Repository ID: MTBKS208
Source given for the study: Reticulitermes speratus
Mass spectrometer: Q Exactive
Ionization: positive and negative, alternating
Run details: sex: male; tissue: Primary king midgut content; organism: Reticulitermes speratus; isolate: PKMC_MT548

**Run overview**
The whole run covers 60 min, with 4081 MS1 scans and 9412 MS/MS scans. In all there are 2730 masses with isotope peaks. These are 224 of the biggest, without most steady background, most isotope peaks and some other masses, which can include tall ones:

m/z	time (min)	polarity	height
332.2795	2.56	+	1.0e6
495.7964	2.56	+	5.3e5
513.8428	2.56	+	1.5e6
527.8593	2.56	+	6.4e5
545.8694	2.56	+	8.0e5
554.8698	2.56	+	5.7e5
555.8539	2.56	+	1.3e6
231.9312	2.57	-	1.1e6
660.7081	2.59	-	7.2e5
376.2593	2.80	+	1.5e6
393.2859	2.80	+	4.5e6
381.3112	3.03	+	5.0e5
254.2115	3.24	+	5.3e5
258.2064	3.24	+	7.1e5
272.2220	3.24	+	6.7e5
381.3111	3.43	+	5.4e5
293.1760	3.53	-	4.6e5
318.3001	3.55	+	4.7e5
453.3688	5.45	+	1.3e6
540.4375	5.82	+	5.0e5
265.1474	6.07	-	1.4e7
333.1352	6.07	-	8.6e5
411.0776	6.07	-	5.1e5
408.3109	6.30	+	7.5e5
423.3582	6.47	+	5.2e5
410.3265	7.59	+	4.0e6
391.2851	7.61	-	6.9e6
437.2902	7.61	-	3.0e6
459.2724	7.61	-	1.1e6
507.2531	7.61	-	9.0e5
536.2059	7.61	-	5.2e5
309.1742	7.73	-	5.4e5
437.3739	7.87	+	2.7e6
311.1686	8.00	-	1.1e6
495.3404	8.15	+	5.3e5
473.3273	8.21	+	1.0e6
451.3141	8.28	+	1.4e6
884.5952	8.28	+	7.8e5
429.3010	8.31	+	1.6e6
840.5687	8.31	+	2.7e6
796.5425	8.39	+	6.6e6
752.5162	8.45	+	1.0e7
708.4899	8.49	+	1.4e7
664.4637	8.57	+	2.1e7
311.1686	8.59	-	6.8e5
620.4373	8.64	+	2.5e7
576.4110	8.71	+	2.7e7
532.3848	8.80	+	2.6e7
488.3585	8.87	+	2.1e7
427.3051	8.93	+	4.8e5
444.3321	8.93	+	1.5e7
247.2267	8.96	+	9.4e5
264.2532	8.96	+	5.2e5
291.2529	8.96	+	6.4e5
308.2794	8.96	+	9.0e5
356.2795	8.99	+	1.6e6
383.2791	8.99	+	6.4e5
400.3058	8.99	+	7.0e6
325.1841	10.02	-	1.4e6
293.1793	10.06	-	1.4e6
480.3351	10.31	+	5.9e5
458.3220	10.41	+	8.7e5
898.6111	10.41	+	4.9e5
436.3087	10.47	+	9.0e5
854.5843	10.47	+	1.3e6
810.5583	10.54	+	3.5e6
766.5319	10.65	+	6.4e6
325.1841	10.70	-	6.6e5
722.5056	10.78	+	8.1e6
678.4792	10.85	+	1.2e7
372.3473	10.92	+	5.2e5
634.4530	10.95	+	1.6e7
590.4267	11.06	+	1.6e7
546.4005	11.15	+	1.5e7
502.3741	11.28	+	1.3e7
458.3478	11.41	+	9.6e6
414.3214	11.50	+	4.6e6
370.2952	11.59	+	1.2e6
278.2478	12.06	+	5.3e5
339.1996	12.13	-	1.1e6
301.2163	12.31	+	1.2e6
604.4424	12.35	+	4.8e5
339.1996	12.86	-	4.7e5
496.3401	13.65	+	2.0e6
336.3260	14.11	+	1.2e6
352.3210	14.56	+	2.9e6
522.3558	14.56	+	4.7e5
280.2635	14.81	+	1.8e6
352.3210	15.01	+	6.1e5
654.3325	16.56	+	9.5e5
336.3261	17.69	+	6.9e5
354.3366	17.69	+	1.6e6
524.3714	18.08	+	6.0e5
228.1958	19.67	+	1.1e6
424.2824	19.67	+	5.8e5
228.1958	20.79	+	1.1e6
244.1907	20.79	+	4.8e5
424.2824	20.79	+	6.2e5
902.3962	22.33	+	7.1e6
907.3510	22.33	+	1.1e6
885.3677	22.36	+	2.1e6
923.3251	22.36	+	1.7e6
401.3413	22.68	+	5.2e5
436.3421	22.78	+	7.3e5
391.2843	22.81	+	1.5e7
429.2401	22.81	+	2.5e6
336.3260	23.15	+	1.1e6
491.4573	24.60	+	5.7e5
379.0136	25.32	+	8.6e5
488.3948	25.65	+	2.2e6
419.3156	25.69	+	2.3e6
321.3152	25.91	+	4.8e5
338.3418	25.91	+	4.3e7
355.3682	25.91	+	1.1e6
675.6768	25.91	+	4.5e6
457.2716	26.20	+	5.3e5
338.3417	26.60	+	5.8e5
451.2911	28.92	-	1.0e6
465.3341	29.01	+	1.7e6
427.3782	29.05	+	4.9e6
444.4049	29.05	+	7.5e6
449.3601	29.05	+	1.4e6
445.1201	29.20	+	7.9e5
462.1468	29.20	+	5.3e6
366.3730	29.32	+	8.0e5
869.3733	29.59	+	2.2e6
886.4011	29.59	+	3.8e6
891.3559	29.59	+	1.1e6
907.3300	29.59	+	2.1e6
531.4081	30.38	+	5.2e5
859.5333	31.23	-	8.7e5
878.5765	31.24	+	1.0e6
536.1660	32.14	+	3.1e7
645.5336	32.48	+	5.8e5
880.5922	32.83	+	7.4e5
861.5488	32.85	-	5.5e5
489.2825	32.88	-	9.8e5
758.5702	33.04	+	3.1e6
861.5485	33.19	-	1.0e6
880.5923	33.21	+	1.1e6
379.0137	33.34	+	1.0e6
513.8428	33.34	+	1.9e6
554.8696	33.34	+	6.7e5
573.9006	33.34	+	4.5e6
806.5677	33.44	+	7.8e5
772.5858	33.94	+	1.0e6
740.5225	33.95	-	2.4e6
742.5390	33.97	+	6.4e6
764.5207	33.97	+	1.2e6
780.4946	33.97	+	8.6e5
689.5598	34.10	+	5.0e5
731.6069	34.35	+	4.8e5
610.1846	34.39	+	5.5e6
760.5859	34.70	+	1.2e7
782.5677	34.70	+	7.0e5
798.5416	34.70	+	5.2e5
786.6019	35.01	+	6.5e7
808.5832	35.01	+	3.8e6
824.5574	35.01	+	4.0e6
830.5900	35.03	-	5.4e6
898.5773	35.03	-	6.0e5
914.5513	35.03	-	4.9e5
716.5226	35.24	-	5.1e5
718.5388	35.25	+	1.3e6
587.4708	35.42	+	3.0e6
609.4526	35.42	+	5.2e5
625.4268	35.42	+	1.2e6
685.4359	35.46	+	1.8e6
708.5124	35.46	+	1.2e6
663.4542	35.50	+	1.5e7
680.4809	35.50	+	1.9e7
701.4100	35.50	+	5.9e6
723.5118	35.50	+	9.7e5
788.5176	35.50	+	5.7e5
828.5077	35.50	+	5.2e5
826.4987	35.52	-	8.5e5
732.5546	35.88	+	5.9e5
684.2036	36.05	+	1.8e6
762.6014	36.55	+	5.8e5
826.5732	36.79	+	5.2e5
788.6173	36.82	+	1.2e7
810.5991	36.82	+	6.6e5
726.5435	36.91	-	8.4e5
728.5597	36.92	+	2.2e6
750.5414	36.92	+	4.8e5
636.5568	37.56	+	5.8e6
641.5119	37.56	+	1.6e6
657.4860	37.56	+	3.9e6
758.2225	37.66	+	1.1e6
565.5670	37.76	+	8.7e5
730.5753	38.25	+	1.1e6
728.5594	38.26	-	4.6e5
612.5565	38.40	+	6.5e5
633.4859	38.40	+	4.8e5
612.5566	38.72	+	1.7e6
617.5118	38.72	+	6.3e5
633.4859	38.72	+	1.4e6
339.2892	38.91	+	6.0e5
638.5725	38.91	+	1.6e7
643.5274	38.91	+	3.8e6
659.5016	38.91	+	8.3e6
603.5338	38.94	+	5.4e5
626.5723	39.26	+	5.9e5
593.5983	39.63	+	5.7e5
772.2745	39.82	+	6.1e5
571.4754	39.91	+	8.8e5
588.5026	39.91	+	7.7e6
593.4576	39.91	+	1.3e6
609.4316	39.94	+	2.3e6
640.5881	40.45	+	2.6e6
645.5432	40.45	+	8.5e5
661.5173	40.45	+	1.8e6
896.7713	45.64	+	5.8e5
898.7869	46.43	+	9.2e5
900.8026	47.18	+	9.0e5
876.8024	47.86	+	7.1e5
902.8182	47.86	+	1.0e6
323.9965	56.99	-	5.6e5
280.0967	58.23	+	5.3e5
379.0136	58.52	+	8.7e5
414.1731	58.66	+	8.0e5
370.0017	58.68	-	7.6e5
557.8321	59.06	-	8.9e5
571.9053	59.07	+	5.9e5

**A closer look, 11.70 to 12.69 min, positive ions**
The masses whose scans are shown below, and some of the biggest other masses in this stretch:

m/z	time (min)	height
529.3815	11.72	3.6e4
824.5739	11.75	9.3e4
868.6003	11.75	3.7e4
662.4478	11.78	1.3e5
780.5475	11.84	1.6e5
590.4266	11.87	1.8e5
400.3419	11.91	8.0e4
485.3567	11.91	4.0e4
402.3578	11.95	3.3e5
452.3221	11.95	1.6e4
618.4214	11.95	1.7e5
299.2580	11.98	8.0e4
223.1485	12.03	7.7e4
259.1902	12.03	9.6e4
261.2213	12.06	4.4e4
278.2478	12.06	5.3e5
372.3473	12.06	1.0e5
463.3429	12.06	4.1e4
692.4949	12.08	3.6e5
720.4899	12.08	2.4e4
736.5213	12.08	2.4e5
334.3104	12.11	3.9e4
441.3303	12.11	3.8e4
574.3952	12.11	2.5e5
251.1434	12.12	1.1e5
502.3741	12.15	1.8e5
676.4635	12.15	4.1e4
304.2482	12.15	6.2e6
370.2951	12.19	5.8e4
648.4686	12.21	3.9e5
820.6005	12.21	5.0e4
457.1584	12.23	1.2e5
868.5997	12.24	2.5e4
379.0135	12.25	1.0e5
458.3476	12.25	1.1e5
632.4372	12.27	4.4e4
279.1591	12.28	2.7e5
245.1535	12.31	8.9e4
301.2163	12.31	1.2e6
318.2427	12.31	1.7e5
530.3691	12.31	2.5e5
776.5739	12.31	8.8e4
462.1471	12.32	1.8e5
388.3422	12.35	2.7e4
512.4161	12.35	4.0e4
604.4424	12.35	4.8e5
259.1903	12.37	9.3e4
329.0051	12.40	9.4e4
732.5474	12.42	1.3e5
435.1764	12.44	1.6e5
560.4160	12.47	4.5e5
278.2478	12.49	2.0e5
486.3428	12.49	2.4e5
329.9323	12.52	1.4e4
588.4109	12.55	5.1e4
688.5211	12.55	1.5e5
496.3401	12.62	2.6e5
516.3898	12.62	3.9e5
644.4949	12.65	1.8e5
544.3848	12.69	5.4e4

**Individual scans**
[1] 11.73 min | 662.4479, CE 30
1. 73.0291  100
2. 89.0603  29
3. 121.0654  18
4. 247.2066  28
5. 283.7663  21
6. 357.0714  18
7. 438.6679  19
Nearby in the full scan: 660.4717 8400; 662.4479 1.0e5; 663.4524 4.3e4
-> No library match. No confident formula.

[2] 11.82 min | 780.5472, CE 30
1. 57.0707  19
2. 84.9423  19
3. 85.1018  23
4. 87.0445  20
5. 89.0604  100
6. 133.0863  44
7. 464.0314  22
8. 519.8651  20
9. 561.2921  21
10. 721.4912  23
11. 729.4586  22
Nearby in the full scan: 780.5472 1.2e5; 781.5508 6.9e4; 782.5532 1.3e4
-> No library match. No confident formula.

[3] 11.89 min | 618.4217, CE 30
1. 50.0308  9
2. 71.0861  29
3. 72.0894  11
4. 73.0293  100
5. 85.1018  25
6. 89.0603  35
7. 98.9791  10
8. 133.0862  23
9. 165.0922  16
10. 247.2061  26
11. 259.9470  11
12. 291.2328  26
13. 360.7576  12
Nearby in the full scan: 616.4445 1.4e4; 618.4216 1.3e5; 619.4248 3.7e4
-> Tentative composition C32H60NO10+.
Ranked candidates for C32H56O10 [M+NH4]+:
CCCCCCCCCc1ccc(OCCOCCOCCOCCOCCOCCOCCOCCOC=O)cc1 (in silico) 0.10
CCCCCCCCCc1ccc(OCCOCCOCCOCCOCCOCCOCCOCCC(=O)O)cc1 0.04
something else 0.86
Peak assignments:
291.2328: C19H31O2+
247.2061: C17H27O+
165.0922: C10H13O2+
133.0862: C6H13O3+
89.0603: C4H9O2+
85.1018: C6H13+
73.0293: C3H5O2+
71.0861: C5H11+

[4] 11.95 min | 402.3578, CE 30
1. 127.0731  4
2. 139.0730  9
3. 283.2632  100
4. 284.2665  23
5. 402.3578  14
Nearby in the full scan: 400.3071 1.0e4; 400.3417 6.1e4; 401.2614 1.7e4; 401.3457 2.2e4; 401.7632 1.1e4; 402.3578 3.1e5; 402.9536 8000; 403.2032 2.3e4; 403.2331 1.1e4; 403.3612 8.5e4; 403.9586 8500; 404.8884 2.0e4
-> Tentative composition C23H48NO4+.
Peak assignments:
402.3578: C23H48NO4+ precursor
283.2632: C18H35O2+

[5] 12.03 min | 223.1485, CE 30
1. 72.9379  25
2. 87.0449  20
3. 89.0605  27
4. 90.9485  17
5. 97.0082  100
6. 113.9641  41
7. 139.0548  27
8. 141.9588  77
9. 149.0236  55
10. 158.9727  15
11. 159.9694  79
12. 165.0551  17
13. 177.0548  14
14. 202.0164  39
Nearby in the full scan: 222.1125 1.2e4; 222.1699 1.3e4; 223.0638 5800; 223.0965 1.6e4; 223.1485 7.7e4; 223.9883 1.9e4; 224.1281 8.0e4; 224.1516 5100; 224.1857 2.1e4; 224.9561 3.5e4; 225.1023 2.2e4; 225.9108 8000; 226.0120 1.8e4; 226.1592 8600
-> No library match. No confident formula.

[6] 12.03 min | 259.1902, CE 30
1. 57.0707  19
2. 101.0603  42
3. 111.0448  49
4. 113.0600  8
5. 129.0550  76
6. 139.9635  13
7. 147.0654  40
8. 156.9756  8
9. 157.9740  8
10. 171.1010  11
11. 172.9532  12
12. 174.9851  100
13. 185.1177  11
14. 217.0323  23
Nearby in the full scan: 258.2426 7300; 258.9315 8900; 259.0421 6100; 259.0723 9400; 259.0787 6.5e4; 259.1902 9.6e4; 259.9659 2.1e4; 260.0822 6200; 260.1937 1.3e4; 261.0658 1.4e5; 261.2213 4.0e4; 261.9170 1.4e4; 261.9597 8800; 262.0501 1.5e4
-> [M+H]+ of C14H26O4; best candidate, uncertain: dibutyladipate, CCCCOC(=O)CCCCC(=O)OCCCC. The spectrum may be mixed.
Ranked candidates for C14H26O4 [M+H]+:
dibutyladipate, CCCCOC(=O)CCCCC(=O)OCCCC 0.54
Diisobutyl adipate, CC(C)COC(=O)CCCCC(=O)OCC(C)C 0.19
something else 0.27
Peak assignments:
185.1177: C10H17O3+
147.0654: C6H11O4+
129.0550: C6H9O3+
113.0600: C6H9O2+
111.0448: C6H7O2+
101.0603: C5H9O2+
57.0707: C4H9+

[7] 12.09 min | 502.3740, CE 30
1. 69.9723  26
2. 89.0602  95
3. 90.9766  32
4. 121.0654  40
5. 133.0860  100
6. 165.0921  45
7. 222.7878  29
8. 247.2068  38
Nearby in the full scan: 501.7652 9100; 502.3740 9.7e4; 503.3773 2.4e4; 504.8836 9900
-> Tentative composition C27H52NO7+.
Peak assignments:
247.2068: C17H27O+
165.0921: C10H13O2+
121.0654: C8H9O+

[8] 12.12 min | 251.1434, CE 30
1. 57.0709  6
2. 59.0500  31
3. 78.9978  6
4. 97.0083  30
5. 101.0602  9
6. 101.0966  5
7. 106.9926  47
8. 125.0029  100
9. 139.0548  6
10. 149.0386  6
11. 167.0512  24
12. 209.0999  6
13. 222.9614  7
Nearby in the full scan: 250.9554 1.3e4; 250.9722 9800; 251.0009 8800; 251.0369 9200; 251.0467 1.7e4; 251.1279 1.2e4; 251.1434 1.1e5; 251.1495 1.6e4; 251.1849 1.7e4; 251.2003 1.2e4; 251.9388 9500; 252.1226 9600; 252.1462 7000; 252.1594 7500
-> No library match. No confident formula. The spectrum may be mixed.

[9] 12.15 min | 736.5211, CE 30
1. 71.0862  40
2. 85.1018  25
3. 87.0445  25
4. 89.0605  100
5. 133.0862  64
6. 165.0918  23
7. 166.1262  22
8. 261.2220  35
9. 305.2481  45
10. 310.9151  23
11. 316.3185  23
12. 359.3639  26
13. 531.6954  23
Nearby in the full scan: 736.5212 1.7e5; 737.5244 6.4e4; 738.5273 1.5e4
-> C38H74NO12+; most likely C38H70O12 as [M+NH4]+. No structure assigned.
Ranked candidates for C38H70O12 [M+NH4]+:
CCCCCCCCCCc1ccc(OCCOCCOCCOCCOCCOCCOCCOCCOCCOCCOCCO)cc1 (in silico) 0.12
something else 0.88
Peak assignments:
305.2481: C20H33O2+
261.2220: C18H29O+
165.0918: C10H13O2+
133.0862: C6H13O3+
89.0605: C4H9O2+
87.0445: C4H7O2+
85.1018: C6H13+
71.0862: C5H11+

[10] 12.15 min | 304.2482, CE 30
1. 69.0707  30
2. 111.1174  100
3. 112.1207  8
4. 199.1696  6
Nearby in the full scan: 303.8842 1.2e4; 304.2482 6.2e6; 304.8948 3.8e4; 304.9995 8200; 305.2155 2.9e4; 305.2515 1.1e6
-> Likely 2,2,4-Trimethyl-1,3-pentadienol diisobutyrate, CC(C)C(=O)OCC(C)(C)C(OC(=O)C(C)C)C(C)C (C16H30O4, [M+NH4]+).
Ranked candidates for C16H30O4 [M+NH4]+:
2,2,4-Trimethyl-1,3-pentadienol diisobutyrate, CC(C)C(=O)OCC(C)(C)C(OC(=O)C(C)C)C(C)C 0.87
(3-butanoyloxy-2,2,4-trimethylpentyl) butanoate, CCCC(=O)OCC(C)(C)C(OC(=O)CCC)C(C)C 0.04
something else 0.09
Peak assignments:
199.1696: C12H23O2+
111.1174: C8H15+
69.0707: C5H9+

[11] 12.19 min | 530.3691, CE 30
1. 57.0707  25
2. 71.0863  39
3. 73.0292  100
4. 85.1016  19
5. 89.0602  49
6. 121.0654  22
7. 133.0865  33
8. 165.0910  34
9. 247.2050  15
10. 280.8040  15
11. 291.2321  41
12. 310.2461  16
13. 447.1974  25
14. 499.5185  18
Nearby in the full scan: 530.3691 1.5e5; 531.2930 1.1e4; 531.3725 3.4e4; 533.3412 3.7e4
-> C28H52NO8+; most likely C28H48O8 as [M+NH4]+. No structure assigned.
Peak assignments:
291.2321: C19H31O2+
165.0910: C10H13O2+
121.0654: C8H9O+
85.1016: C6H13+
73.0292: C3H5O2+
71.0863: C5H11+
57.0707: C4H9+

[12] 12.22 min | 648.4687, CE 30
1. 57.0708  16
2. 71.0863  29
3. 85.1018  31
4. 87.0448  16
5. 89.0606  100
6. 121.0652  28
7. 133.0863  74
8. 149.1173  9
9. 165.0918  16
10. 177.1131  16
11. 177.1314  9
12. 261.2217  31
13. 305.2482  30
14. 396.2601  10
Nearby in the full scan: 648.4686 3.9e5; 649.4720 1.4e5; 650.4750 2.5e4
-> C34H66NO10+; most likely C34H62O10 as [M+NH4]+. No structure assigned.
Ranked candidates for C34H62O10 [M+NH4]+:
CCCCCCCCCCc1ccc(OCCOCCOCCOCCOCCOCCOCCOCCOCCO)cc1 (in silico) 0.15
CCCCCCCCCc1ccc(OCCOCCCOCCOCCOCCOCCOCCOCCOCCO)cc1 (in silico) 0.03
something else 0.82
Peak assignments:
396.2601: C18H38NO8+
305.2482: C20H33O2+
261.2217: C18H29O+
165.0918: C10H13O2+
149.1173: C7H17O3+
121.0652: C8H9O+
87.0448: C4H7O2+
85.1018: C6H13+
71.0863: C5H11+
57.0708: C4H9+

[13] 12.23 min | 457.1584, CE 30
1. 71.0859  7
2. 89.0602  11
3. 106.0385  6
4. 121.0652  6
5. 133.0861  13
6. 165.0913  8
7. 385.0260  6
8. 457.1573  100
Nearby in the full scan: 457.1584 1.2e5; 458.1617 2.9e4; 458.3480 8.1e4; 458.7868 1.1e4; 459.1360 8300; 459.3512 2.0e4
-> C21H26N2NaO8+; most likely C21H26N2O8 as [M+Na]+. No structure assigned. Likely class: Benzene and substituted derivatives. Another ion of the same compound would help confirm this.
Peak assignments:
457.1573: C21H26N2NaO8+ precursor
165.0913: C10H13O2+
133.0861: C6H13O3+
121.0652: C8H9O+
89.0602: C4H9O2+
71.0859: C5H11+

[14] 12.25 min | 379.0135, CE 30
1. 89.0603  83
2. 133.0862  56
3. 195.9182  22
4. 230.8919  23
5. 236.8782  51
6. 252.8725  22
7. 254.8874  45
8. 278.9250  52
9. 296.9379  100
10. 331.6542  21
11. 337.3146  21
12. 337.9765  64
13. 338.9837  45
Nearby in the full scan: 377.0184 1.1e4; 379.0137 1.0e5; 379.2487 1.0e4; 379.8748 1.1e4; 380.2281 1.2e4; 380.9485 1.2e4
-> Likely inorganic or metal-containing ion.

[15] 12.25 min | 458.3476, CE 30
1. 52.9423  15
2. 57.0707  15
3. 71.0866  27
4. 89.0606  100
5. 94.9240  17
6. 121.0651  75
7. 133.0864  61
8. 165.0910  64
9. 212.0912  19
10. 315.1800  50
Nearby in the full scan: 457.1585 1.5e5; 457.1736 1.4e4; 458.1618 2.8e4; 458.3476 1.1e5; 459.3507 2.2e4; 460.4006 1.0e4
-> C25H48NO6+; most likely C25H44O6 as [M+NH4]+. No structure assigned.
Ranked candidates for C25H44O6 [M+NH4]+:
CCCCCCC(C)(C)c1ccc(OCCOCCOCCOCCOCCO)cc1 0.27
CCCCCCCCCc1ccc(OCCOCCOCCOCCOCCO)cc1 0.25
something else 0.48
Peak assignments:
165.0910: C10H13O2+
121.0651: C8H9O+
71.0866: C5H11+
57.0707: C4H9+

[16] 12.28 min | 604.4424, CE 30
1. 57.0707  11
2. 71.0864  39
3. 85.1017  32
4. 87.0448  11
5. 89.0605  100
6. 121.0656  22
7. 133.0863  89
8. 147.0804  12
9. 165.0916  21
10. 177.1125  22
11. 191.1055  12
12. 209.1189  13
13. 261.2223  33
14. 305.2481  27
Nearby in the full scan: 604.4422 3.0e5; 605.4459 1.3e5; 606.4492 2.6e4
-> C32H62NO9+; most likely C32H58O9 as [M+NH4]+. No structure assigned.
Ranked candidates for C32H58O9 [M+NH4]+:
CCCCCCCCCCc1ccc(OCCOCCOCCOCCOCCOCCOCCOCCO)cc1 (in silico) 0.14
something else 0.86
Peak assignments:
305.2481: C20H33O2+
261.2223: C18H29O+
165.0916: C10H13O2+
147.0804: C10H11O+
121.0656: C8H9O+
87.0448: C4H7O2+
85.1017: C6H13+
71.0864: C5H11+
57.0707: C4H9+

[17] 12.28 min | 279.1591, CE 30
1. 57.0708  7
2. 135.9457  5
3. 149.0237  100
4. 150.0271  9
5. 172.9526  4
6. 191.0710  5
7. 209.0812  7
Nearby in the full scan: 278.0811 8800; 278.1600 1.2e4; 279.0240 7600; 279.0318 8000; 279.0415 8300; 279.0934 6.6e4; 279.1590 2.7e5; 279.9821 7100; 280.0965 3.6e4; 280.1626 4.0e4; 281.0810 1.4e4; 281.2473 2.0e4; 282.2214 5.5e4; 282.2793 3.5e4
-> C16H23O4+; most likely C16H22O4 as [M+H]+. No structure assigned. This scan alone may not settle the call.
Peak assignments:
209.0812: C11H13O4+
191.0710: C11H11O3+
149.0237: C8H5O3+
57.0708: C4H9+

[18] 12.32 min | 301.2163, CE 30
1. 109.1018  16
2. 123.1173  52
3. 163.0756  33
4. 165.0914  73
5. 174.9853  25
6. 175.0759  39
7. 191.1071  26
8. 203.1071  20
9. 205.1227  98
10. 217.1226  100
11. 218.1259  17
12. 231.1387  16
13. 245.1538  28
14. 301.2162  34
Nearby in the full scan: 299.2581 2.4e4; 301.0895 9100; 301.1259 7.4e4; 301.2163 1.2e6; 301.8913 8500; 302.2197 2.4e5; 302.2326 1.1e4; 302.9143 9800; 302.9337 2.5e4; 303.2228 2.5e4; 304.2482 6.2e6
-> Composition C20H29O2+; not identified further.
Peak assignments:
301.2162: C20H29O2+ precursor
245.1538: C16H21O2+
231.1387: C15H19O2+
217.1226: C14H17O2+
205.1227: C13H17O2+
203.1071: C13H15O2+
191.1071: C12H15O2+
175.0759: C11H11O2+
165.0914: C10H13O2+
163.0756: C10H11O2+
123.1173: C9H15+
109.1018: C8H13+

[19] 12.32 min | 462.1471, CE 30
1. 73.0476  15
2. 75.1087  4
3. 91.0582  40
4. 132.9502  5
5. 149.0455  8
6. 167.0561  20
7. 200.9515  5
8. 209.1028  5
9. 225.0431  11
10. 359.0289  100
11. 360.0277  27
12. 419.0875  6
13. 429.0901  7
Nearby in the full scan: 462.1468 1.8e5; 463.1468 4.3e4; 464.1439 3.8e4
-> Likely siloxane background ion.

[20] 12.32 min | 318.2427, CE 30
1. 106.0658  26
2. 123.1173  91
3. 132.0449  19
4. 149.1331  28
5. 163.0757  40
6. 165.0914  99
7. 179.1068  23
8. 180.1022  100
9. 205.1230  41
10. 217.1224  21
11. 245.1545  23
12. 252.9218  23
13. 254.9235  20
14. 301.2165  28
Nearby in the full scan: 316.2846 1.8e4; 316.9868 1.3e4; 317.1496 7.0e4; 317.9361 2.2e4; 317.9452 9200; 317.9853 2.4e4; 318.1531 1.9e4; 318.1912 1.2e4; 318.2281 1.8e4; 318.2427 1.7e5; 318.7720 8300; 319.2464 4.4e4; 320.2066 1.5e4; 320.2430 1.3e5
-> Composition C20H32NO2+; not identified further.
Peak assignments:
301.2165: C20H29O2+
245.1545: C16H21O2+
217.1224: C14H17O2+
205.1230: C13H17O2+
180.1022: C10H14NO2+
179.1068: C11H15O2+
165.0914: C10H13O2+
163.0757: C10H11O2+
149.1331: C11H17+
132.0449: C8H6NO+
123.1173: C9H15+
106.0658: C7H8N+

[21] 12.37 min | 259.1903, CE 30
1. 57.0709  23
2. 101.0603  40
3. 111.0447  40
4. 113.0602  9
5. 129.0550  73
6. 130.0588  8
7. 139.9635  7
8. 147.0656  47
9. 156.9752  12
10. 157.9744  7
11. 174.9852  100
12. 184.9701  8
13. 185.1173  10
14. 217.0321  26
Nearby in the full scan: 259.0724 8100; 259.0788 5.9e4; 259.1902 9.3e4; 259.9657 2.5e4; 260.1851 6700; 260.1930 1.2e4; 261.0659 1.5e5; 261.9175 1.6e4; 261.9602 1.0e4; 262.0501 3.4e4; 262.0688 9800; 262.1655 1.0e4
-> [M+H]+ of C14H26O4; best candidate, uncertain: dibutyladipate, CCCCOC(=O)CCCCC(=O)OCCCC.
Ranked candidates for C14H26O4 [M+H]+:
dibutyladipate, CCCCOC(=O)CCCCC(=O)OCCCC 0.54
Diisobutyl adipate, CC(C)COC(=O)CCCCC(=O)OCC(C)C 0.19
something else 0.27
Peak assignments:
185.1173: C10H17O3+
147.0656: C6H11O4+
129.0550: C6H9O3+
113.0602: C6H9O2+
111.0447: C6H7O2+
101.0603: C5H9O2+
57.0709: C4H9+

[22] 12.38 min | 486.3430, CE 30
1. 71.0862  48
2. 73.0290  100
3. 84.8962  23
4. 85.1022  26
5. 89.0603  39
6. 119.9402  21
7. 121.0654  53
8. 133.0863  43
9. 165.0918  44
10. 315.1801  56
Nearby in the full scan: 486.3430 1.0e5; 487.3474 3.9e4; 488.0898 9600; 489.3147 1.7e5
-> C26H48NO7+; most likely C26H44O7 as [M+NH4]+. No structure assigned.
Peak assignments:
165.0918: C10H13O2+
121.0654: C8H9O+
85.1022: C6H13+
73.0290: C3H5O2+
71.0862: C5H11+

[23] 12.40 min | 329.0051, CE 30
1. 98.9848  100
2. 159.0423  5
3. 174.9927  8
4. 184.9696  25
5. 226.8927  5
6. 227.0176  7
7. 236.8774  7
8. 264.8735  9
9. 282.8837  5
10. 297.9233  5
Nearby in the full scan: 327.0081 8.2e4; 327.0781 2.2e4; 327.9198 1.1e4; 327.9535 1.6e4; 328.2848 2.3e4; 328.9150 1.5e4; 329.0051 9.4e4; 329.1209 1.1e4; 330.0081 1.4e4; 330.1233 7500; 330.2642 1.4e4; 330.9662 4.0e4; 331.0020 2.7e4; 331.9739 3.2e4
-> Likely inorganic or metal-containing ion. This scan alone may not settle the call.

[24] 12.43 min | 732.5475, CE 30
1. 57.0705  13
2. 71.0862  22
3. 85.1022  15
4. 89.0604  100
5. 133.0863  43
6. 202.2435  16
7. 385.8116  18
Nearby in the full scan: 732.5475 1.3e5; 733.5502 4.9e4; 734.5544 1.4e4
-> Tentatively CCCCCCCCCCCCOCCOCCOCCOCCOCCOCCOCCOCCOCCOCCOCCOCCO or a related isomer (C36H74O13, [M+NH4]+). Likely class: Organooxygen compounds.
Peak assignments:
133.0863: C6H13O3+
89.0604: C4H9O2+
85.1022: C6H13+
71.0862: C5H11+
57.0705: C4H9+

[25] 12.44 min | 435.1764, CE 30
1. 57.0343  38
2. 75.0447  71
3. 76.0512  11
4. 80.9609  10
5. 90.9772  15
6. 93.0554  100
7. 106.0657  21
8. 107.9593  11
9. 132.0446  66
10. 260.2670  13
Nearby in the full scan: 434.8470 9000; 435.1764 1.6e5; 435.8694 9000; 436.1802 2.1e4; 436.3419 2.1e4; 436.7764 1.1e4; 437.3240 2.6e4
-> Tentative composition C21H27N2O8+.
Ranked candidates for C21H26N2O8 [M+H]+:
O=C(Nc1ccc(Cc2ccc(NC(=O)OCC(O)CO)cc2)cc1)OCC(O)CO (in silico) 0.18
something else 0.82
Peak assignments:
132.0446: C8H6NO+
106.0657: C7H8N+
93.0554: C3H9O3+
75.0447: C3H7O2+
57.0343: C3H5O+

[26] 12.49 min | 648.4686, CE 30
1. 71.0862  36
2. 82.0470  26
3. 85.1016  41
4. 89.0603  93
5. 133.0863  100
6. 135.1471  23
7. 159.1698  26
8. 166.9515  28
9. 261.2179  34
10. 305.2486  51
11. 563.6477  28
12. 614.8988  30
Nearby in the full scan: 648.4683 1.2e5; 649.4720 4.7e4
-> C34H66NO10+; most likely C34H62O10 as [M+NH4]+. No structure assigned.
Ranked candidates for C34H62O10 [M+NH4]+:
CCCCCCCCCc1ccc(OCCOCCCOCCOCCOCCOCCOCCOCCOCCO)cc1 (in silico) 0.11
something else 0.89
Peak assignments:
305.2486: C20H33O2+
85.1016: C6H13+
71.0862: C5H11+

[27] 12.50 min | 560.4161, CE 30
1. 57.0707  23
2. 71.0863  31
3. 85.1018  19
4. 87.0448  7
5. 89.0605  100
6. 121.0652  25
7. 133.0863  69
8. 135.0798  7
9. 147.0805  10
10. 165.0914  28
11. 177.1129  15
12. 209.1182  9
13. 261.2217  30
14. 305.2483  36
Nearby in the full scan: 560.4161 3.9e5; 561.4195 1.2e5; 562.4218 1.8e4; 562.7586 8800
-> C30H58NO8+; most likely C30H54O8 as [M+NH4]+. No structure assigned.
Ranked candidates for C30H54O8 [M+NH4]+:
CCCCCCCCCCc1ccc(OCCOCCOCCOCCOCCOCCOCCO)cc1 (in silico) 0.14
CCCCCCCC(C)(C)c1ccc(OCCOCCOCCOCCOCCOCCOCCO)cc1 (in silico) 0.04
something else 0.82
Peak assignments:
305.2483: C20H33O2+
261.2217: C18H29O+
209.1182: C12H17O3+
165.0914: C10H13O2+
147.0805: C10H11O+
121.0652: C8H9O+
87.0448: C4H7O2+
85.1018: C6H13+
71.0863: C5H11+
57.0707: C4H9+

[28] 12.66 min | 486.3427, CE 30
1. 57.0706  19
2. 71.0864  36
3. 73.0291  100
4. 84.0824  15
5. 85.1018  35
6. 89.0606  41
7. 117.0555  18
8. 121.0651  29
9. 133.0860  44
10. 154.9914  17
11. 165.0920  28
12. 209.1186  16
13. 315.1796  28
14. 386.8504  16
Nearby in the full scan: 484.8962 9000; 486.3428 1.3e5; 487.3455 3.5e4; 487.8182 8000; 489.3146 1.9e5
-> C26H48NO7+; most likely C26H44O7 as [M+NH4]+. No structure assigned.
Peak assignments:
209.1186: C12H17O3+
165.0920: C10H13O2+
121.0651: C8H9O+
117.0555: C5H9O3+
85.1018: C6H13+
73.0291: C3H5O2+
71.0864: C5H11+
57.0706: C4H9+

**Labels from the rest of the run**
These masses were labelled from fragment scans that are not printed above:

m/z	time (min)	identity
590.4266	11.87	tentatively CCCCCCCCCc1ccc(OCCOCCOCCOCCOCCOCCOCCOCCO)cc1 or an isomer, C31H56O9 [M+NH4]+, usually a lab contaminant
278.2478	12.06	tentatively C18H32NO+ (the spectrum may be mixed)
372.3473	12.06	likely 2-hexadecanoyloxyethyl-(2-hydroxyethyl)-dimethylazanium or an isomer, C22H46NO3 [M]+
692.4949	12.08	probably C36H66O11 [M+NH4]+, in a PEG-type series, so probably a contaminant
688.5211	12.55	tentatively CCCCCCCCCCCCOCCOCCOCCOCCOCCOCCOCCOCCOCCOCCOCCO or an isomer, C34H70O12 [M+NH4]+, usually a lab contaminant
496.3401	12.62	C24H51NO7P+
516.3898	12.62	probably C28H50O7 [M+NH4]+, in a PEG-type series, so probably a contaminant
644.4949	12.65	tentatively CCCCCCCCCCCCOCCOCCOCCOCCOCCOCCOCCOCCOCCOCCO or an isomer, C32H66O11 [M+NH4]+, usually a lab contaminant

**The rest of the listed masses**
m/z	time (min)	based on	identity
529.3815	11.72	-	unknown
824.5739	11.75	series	likely an ethoxylated polymer, one of a series 44.026 Da apart in neutral mass
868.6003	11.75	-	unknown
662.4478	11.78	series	likely an ethoxylated polymer, one of a series 44.026 Da apart in neutral mass
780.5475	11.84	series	likely an ethoxylated polymer, one of a series 44.026 Da apart in neutral mass
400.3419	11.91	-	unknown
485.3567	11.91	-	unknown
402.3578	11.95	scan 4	tentatively C23H48NO4+
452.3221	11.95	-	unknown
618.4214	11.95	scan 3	tentatively C32H60NO10+, in a PEG-type series, so probably a contaminant
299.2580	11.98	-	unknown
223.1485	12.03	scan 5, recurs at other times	unknown (perhaps background, or a peak's tail)
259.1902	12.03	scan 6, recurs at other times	tentatively dibutyladipate, C14H26O4 [M+H]+ (the spectrum may be mixed), usually a lab contaminant (perhaps background, or a peak's tail)
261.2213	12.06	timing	probably an in-source fragment of the molecule that gives 736.5213 (C38H70O12), in a PEG-type series, so probably a contaminant
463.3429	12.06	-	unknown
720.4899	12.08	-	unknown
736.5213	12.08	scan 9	probably C38H70O12 [M+NH4]+, in a PEG-type series, so probably a contaminant
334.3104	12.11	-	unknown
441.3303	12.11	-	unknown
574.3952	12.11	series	likely an ethoxylated polymer, one of a series 44.026 Da apart in neutral mass
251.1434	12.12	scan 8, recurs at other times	unknown (perhaps background, or a peak's tail)
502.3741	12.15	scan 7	tentatively C27H52NO7+, in a PEG-type series, so probably a contaminant
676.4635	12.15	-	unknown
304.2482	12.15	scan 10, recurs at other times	likely 2,2,4-Trimethyl-1,3-pentadienol diisobutyrate, C16H30O4 [M+NH4]+, usually a lab contaminant (perhaps background, or a peak's tail)
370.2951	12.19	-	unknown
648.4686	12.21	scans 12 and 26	probably C34H62O10 [M+NH4]+, in a PEG-type series, so probably a contaminant
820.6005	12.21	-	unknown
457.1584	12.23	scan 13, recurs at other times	probably C21H26N2O8 [M+Na]+ (perhaps background, or a peak's tail)
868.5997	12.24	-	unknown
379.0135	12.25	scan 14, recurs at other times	probably an inorganic or metal-containing ion (perhaps background, or a peak's tail)
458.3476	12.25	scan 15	probably C25H44O6 [M+NH4]+
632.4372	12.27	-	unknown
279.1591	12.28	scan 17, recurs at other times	probably C16H22O4 [M+H]+ (perhaps background, or a peak's tail)
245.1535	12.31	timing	probably an in-source fragment of the molecule that gives 301.2163 (C20H29O2+)
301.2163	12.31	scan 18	C20H29O2+
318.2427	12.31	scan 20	C20H32NO2+
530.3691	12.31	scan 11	probably C28H48O8 [M+NH4]+, in a PEG-type series, so probably a contaminant
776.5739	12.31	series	likely an ethoxylated polymer, one of a series 44.026 Da apart in neutral mass
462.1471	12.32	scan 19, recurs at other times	probably a siloxane background ion (perhaps background, or a peak's tail)
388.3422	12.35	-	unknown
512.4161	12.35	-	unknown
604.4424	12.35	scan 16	probably C32H58O9 [M+NH4]+, in a PEG-type series, so probably a contaminant
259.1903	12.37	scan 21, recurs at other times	tentatively dibutyladipate, C14H26O4 [M+H]+, usually a lab contaminant (perhaps background, or a peak's tail)
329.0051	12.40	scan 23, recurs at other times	probably an inorganic or metal-containing ion (perhaps background, or a peak's tail)
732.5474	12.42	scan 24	tentatively CCCCCCCCCCCCOCCOCCOCCOCCOCCOCCOCCOCCOCCOCCOCCOCCO or an isomer, C36H74O13 [M+NH4]+, usually a lab contaminant
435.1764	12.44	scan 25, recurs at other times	tentatively C21H27N2O8+ (perhaps background, or a peak's tail)
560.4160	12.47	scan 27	probably C30H54O8 [M+NH4]+, in a PEG-type series, so probably a contaminant
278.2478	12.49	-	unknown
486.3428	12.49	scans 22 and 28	probably C26H44O7 [M+NH4]+, in a PEG-type series, so probably a contaminant
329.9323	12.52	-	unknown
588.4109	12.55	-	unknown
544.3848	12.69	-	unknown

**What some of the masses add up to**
- At 12.08 min, 2 masses probably come from one molecule, C38H70O12, in a PEG-type series, so probably a contaminant: 736.5213 [M+NH4]+ and 261.2213 fragment.